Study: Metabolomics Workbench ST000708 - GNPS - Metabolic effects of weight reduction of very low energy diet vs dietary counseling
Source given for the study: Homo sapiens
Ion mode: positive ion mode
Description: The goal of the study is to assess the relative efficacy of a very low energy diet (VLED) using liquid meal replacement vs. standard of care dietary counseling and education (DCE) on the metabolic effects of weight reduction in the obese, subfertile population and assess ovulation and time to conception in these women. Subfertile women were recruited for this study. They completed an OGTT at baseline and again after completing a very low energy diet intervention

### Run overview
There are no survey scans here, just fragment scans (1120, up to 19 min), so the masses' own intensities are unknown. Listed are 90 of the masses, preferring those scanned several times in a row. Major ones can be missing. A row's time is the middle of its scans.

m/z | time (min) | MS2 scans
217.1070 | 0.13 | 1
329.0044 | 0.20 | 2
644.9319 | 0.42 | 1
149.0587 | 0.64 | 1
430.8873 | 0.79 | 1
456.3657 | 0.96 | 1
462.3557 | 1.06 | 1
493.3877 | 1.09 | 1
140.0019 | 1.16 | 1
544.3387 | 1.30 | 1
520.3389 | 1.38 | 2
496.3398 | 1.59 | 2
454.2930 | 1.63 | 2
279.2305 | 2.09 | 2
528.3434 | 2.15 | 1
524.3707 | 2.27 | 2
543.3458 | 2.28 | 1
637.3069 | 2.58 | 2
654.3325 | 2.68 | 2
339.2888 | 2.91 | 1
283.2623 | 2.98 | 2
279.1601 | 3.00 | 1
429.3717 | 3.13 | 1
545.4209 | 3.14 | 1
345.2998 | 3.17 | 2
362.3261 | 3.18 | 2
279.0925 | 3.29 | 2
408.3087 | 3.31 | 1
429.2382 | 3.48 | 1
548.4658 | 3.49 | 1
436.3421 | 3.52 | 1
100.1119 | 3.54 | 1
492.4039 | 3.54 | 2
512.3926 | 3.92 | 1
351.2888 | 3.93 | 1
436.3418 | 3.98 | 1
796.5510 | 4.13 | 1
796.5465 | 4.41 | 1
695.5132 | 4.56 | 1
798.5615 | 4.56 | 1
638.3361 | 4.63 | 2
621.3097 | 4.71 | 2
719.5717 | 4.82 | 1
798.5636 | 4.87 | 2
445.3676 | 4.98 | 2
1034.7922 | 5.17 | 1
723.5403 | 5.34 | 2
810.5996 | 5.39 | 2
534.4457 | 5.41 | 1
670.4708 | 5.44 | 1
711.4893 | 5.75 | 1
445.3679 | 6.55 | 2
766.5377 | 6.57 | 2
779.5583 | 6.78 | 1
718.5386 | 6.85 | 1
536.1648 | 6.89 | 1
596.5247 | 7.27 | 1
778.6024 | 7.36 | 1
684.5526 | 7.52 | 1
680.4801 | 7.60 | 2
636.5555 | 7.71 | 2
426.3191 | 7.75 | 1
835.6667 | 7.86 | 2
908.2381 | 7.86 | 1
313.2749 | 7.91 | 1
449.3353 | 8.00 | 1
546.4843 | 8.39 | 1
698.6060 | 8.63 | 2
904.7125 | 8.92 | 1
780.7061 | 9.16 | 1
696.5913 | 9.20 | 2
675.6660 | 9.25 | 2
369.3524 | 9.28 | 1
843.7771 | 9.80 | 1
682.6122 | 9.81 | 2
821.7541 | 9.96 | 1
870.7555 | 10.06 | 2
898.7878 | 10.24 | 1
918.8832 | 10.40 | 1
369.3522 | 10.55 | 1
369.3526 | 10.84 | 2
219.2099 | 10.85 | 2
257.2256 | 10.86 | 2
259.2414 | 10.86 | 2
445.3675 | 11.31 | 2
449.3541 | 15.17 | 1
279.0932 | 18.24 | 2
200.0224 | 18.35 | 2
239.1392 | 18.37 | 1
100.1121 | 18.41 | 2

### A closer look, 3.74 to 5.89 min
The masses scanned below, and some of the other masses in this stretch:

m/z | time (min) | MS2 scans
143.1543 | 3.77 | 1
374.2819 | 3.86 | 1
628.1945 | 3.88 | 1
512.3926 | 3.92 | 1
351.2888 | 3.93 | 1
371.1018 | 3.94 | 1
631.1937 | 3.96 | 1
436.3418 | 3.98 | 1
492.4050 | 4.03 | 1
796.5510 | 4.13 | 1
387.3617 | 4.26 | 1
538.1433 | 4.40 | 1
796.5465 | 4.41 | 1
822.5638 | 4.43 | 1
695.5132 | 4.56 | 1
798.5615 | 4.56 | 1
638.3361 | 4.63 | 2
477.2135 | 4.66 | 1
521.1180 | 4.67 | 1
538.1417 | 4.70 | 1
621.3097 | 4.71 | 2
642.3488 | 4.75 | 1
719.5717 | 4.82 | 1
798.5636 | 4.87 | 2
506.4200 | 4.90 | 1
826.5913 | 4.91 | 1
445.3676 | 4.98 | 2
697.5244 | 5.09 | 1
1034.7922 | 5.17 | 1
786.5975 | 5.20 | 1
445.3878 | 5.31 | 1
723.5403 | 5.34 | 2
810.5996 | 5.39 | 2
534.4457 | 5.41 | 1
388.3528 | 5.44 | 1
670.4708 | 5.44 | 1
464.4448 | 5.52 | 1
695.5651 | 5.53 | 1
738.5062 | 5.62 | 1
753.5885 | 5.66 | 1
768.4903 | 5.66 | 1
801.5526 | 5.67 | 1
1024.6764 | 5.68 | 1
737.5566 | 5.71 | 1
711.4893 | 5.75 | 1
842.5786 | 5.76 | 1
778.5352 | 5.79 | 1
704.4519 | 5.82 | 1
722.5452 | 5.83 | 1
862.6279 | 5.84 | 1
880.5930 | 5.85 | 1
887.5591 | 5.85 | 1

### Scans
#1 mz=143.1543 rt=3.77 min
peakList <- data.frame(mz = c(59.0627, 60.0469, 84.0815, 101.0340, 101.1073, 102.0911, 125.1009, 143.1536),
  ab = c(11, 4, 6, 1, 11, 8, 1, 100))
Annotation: C8H19N2+; most likely C8H18N2 as [M+H]+. No structure assigned.

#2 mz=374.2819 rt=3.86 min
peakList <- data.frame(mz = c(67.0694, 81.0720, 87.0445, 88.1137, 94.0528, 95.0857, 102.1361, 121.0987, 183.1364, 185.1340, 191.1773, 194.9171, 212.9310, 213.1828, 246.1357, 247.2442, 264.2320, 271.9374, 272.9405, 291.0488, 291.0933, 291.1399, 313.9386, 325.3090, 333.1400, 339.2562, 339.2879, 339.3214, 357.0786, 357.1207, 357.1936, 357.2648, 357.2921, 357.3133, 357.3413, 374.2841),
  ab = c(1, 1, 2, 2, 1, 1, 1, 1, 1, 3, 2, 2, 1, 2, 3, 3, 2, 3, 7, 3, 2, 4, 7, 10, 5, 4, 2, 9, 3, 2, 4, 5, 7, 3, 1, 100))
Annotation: Best ion formula, uncertain: C22H41KNO+. This ion alone may not settle the call.

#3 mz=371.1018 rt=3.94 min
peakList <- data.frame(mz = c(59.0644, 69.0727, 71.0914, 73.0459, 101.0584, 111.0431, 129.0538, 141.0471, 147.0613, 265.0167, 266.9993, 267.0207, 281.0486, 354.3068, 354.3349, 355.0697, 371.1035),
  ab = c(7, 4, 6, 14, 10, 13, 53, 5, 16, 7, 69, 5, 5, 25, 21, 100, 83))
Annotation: Likely siloxane background ion. Confidence 0.95.

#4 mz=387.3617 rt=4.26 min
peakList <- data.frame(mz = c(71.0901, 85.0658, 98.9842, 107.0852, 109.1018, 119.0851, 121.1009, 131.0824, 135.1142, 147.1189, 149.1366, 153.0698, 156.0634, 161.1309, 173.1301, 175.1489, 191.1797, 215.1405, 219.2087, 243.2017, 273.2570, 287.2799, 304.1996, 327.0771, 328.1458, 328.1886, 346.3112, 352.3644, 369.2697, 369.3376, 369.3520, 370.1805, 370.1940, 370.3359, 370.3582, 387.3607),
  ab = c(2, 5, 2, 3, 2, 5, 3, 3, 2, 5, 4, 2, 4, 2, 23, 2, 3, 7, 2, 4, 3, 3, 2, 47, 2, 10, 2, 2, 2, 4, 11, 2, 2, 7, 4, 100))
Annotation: Best ion formula, uncertain: C27H47O+.

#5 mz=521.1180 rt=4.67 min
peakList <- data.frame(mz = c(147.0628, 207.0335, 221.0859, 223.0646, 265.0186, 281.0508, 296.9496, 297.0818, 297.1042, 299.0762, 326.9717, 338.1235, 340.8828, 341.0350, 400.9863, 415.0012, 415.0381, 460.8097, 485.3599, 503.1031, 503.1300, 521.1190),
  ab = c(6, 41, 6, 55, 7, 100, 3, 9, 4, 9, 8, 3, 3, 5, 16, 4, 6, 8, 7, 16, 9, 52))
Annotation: Likely siloxane background ion. Confidence 0.95.

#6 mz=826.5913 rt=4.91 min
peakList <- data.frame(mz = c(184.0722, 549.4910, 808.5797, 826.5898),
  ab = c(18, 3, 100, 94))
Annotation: C46H85NO9P+; most likely C46H84NO9P as [M+H]+. No structure assigned. Confidence 0.75.
Annotated peaks: 826.5898 C46H85NO9P+ (precursor); 808.5797 C46H83NO8P+; 184.0722 C5H15NO4P+

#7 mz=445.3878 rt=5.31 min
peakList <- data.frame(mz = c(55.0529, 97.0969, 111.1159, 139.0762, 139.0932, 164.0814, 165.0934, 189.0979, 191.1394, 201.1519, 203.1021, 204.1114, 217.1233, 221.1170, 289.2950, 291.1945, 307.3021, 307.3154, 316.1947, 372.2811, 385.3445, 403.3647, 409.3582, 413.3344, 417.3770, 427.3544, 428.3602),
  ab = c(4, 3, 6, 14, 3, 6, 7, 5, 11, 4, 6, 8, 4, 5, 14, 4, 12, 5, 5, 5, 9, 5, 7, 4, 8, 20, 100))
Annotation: Precursor loses NH3 to 428.3602. Candidate ion formulas, none certain: C27H49N4O+ 0.70; C25H50N4NaO+ 0.10. The first would be C27H48N4O as [M+H]+. Under C27H49N4O+: peaks explained: 428.3602 C27H46N3O+, 289.2950 C15H37N4O+, 164.0814 C8H10N3O+, 111.1159 C8H15+.

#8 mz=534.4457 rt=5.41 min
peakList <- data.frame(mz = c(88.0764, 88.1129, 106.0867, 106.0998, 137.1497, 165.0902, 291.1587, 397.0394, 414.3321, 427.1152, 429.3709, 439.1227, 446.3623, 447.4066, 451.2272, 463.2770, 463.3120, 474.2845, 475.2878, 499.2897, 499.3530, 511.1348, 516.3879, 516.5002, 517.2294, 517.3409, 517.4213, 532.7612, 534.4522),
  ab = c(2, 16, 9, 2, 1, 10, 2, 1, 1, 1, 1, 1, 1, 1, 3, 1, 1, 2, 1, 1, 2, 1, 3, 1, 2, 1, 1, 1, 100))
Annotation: Fragments with one fitting formula: 106.0867 C4H12NO2+, 88.1129 C5H14N+, 88.0764 C4H10NO+.

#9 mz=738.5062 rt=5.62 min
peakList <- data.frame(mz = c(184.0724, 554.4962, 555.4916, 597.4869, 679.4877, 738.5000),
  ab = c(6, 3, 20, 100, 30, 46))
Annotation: Best ion formula, uncertain: C41H73NO8P+. Confidence 0.57.
Annotated peaks: 738.5000 C41H73NO8P+ (precursor); 597.4869 C39H65O4+; 555.4916 C34H68O3P+; 184.0724 C5H15NO4P+

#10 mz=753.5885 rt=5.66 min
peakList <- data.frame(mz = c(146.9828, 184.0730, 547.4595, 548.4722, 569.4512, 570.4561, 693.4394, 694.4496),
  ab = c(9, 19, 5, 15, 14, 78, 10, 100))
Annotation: Best ion formula, uncertain: C43H82N2O6P+.

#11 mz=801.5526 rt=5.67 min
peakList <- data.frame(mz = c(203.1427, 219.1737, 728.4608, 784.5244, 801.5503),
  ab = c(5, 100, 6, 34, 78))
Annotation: Tentatively Irganox 3114, CC(C)(C)c1cc(Cn2c(=O)n(Cc3cc(C(C)(C)C)c(O)c(C(C)(C)C)c3)c(=O)n(Cc3cc(C(C)(C)C)c(O)c(C(C)(C)C)c3)c2=O)cc(C(C)(C)C)c1O (C48H69N3O6, [M+NH4]+). Confidence 0.66. Class: Benzene and substituted derivatives.
Ranked candidates for C48H69N3O6 [M+NH4]+: Irganox 3114, CC(C)(C)c1cc(Cn2c(=O)n(Cc3cc(C(C)(C)C)c(O)c(C(C)(C)C)c3)c(=O)n(Cc3cc(C(C)(C)C)c(O)c(C(C)(C)C)c3)c2=O)cc(C(C)(C)C)c1O (0.66); not listed (0.34)
Annotated peaks: 801.5503 C48H73N4O6+ (precursor); 784.5244 C48H70N3O6+; 728.4608 C44H62N3O6+; 219.1737 C15H23O+; 203.1427 C14H19O+

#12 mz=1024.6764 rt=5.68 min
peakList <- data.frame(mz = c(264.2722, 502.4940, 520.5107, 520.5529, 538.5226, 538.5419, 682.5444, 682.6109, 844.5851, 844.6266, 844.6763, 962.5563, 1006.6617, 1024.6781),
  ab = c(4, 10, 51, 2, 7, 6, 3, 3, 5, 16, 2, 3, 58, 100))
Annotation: C52H98NO18+; most likely C52H97NO18 as [M+H]+. No structure assigned. Confidence 0.95. Class: Sphingolipids.
Ranked candidates for C52H97NO18 [M+H]+: CCCCCCCCCCCCCC=CC(O)C(COC1OC(CO)C(OC2OC(CO)C(OC3OC(CO)C(O)C(O)C3O)C(O)C2O)C(O)C1O)NC(=O)CCCCCCCCCCCCCCC (0.27); iGb3Cer d18:1/16:0, CCCCCCCCCCCCCC=CC(O)C(COC1OC(CO)C(OC2OC(CO)C(O)C(OC3OC(CO)C(O)C(O)C3O)C2O)C(O)C1O)NC(=O)CCCCCCCCCCCCCCC (0.07); CCCCCCCCCCCCCC=CC(O)C(COC1OC(COC2OC(COC3OC(CO)C(O)C(O)C3O)C(O)C(O)C2O)C(O)C(O)C1O)NC(=O)CCCCCCCCCCCCCCC (0.04); not listed (0.62)
Annotated peaks: 1024.6781 C52H98NO18+ (precursor); 1006.6617 C52H96NO17+; 844.6266 C50H86NO9+; 682.5444 C36H76NO10+

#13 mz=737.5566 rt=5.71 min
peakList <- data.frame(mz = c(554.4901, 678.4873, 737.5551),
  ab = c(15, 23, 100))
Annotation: C40H79N2NaO6P+; most likely C40H79N2O6P as [M+Na]+. No structure assigned. Confidence 0.96.
Annotated peaks: 737.5551 C40H79N2NaO6P+ (precursor); 678.4873 C37H70NNaO6P+

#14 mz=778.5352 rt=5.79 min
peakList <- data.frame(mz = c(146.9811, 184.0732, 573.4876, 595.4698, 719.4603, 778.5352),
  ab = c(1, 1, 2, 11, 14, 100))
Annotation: Best ion formula, uncertain: C42H78NNaO8P+. Confidence 0.51.
Annotated peaks: 778.5352 C42H78NNaO8P+ (precursor); 719.4603 C39H69NaO8P+; 146.9811 C2H5NaO4P+

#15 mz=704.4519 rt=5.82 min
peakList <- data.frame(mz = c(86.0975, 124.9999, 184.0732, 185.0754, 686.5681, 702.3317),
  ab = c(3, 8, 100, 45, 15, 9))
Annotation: C36H67NO10P+; most likely C36H66NO10P as [M+H]+. No structure assigned. Confidence 0.82.
Annotated peaks: 184.0732 C5H15NO4P+; 124.9999 C2H6O4P+

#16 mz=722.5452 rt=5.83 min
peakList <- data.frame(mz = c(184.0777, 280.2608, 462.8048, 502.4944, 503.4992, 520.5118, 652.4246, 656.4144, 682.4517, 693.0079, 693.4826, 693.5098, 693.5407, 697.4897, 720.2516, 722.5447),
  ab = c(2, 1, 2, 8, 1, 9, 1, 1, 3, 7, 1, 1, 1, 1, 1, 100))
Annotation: Best ion formula, uncertain: C40H78NNaO6P+. This ion alone may not settle the call. Confidence 0.80.
Annotated peaks: 722.5447 C40H78NNaO6P+ (precursor); 280.2608 C16H35NNaO+

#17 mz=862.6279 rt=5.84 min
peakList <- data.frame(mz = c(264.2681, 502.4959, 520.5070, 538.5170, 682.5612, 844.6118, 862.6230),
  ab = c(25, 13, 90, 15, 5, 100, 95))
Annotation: Tentatively the lipid Hex2Cer 34:1;O2 (C46H87NO13, [M+H]+). Confidence 0.67.
Annotated peaks: 862.6230 C46H88NO13+ (precursor); 844.6118 C46H86NO12+; 682.5612 C40H76NO7+; 538.5170 C34H68NO3+; 520.5070 C34H66NO2+; 502.4959 C34H64NO+; 264.2681 C18H34N+

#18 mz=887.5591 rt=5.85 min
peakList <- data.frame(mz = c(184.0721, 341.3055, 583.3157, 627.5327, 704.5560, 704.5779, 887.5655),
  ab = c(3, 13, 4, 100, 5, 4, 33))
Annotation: Tentatively the lipid PI 38:4 (C47H83O13P, [M+H]+). Confidence 0.60.
Annotated peaks: 887.5655 C47H84O13P+ (precursor); 627.5327 C41H71O4+; 341.3055 C21H41O3+

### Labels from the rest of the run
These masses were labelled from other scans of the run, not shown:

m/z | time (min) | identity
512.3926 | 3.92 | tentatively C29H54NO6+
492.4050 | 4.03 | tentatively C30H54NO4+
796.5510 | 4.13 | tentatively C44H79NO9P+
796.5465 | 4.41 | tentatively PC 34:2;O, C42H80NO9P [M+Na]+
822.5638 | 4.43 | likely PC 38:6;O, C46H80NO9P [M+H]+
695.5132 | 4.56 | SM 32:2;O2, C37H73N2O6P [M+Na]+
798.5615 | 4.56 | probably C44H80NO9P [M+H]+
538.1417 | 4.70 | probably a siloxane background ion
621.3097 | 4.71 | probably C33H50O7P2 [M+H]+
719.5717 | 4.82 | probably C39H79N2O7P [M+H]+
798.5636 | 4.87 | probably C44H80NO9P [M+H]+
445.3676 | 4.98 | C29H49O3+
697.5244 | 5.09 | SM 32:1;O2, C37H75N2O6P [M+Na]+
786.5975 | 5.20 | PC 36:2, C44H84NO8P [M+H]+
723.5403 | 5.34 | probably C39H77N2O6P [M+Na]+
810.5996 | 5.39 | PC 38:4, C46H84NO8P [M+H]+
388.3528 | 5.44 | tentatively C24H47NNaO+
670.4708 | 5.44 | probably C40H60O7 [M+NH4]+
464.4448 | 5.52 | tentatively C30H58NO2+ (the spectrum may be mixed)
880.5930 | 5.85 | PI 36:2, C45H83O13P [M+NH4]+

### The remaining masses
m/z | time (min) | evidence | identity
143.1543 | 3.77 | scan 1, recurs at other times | probably C8H18N2 [M+H]+ (perhaps background, or a peak's tail)
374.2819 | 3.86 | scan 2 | tentatively C22H41KNO+
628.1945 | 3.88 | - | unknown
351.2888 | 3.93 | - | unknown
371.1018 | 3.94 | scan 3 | probably a siloxane background ion
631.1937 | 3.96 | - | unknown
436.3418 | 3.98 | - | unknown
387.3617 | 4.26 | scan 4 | tentatively C27H47O+
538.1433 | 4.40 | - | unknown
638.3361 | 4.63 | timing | probably [M+NH4]+ of the molecule that gives 621.3097 (C33H50O7P2)
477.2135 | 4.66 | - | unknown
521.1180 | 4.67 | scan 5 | probably a siloxane background ion
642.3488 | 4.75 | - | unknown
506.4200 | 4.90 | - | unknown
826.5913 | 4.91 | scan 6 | probably C46H84NO9P [M+H]+
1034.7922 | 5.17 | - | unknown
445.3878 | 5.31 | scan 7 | unknown
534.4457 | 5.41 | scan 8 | unknown
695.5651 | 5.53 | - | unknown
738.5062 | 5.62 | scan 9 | tentatively C41H73NO8P+
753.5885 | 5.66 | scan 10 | tentatively C43H82N2O6P+
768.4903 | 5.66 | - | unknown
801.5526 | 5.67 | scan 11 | tentatively Irganox 3114, C48H69N3O6 [M+NH4]+, usually a lab contaminant
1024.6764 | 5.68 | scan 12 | probably C52H97NO18 [M+H]+
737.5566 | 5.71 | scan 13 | probably C40H79N2O6P [M+Na]+
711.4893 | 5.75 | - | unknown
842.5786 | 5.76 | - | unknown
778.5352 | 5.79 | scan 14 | tentatively C42H78NNaO8P+
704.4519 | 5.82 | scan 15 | probably C36H66NO10P [M+H]+
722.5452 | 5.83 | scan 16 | tentatively C40H78NNaO6P+
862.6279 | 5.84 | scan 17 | tentatively Hex2Cer 34:1;O2, C46H87NO13 [M+H]+
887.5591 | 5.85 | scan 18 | tentatively PI 38:4, C47H83O13P [M+H]+

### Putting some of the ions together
- At 4.71 min, 2 masses probably come from one molecule, C33H50O7P2: 621.3097 [M+H]+ and 638.3361 [M+NH4]+.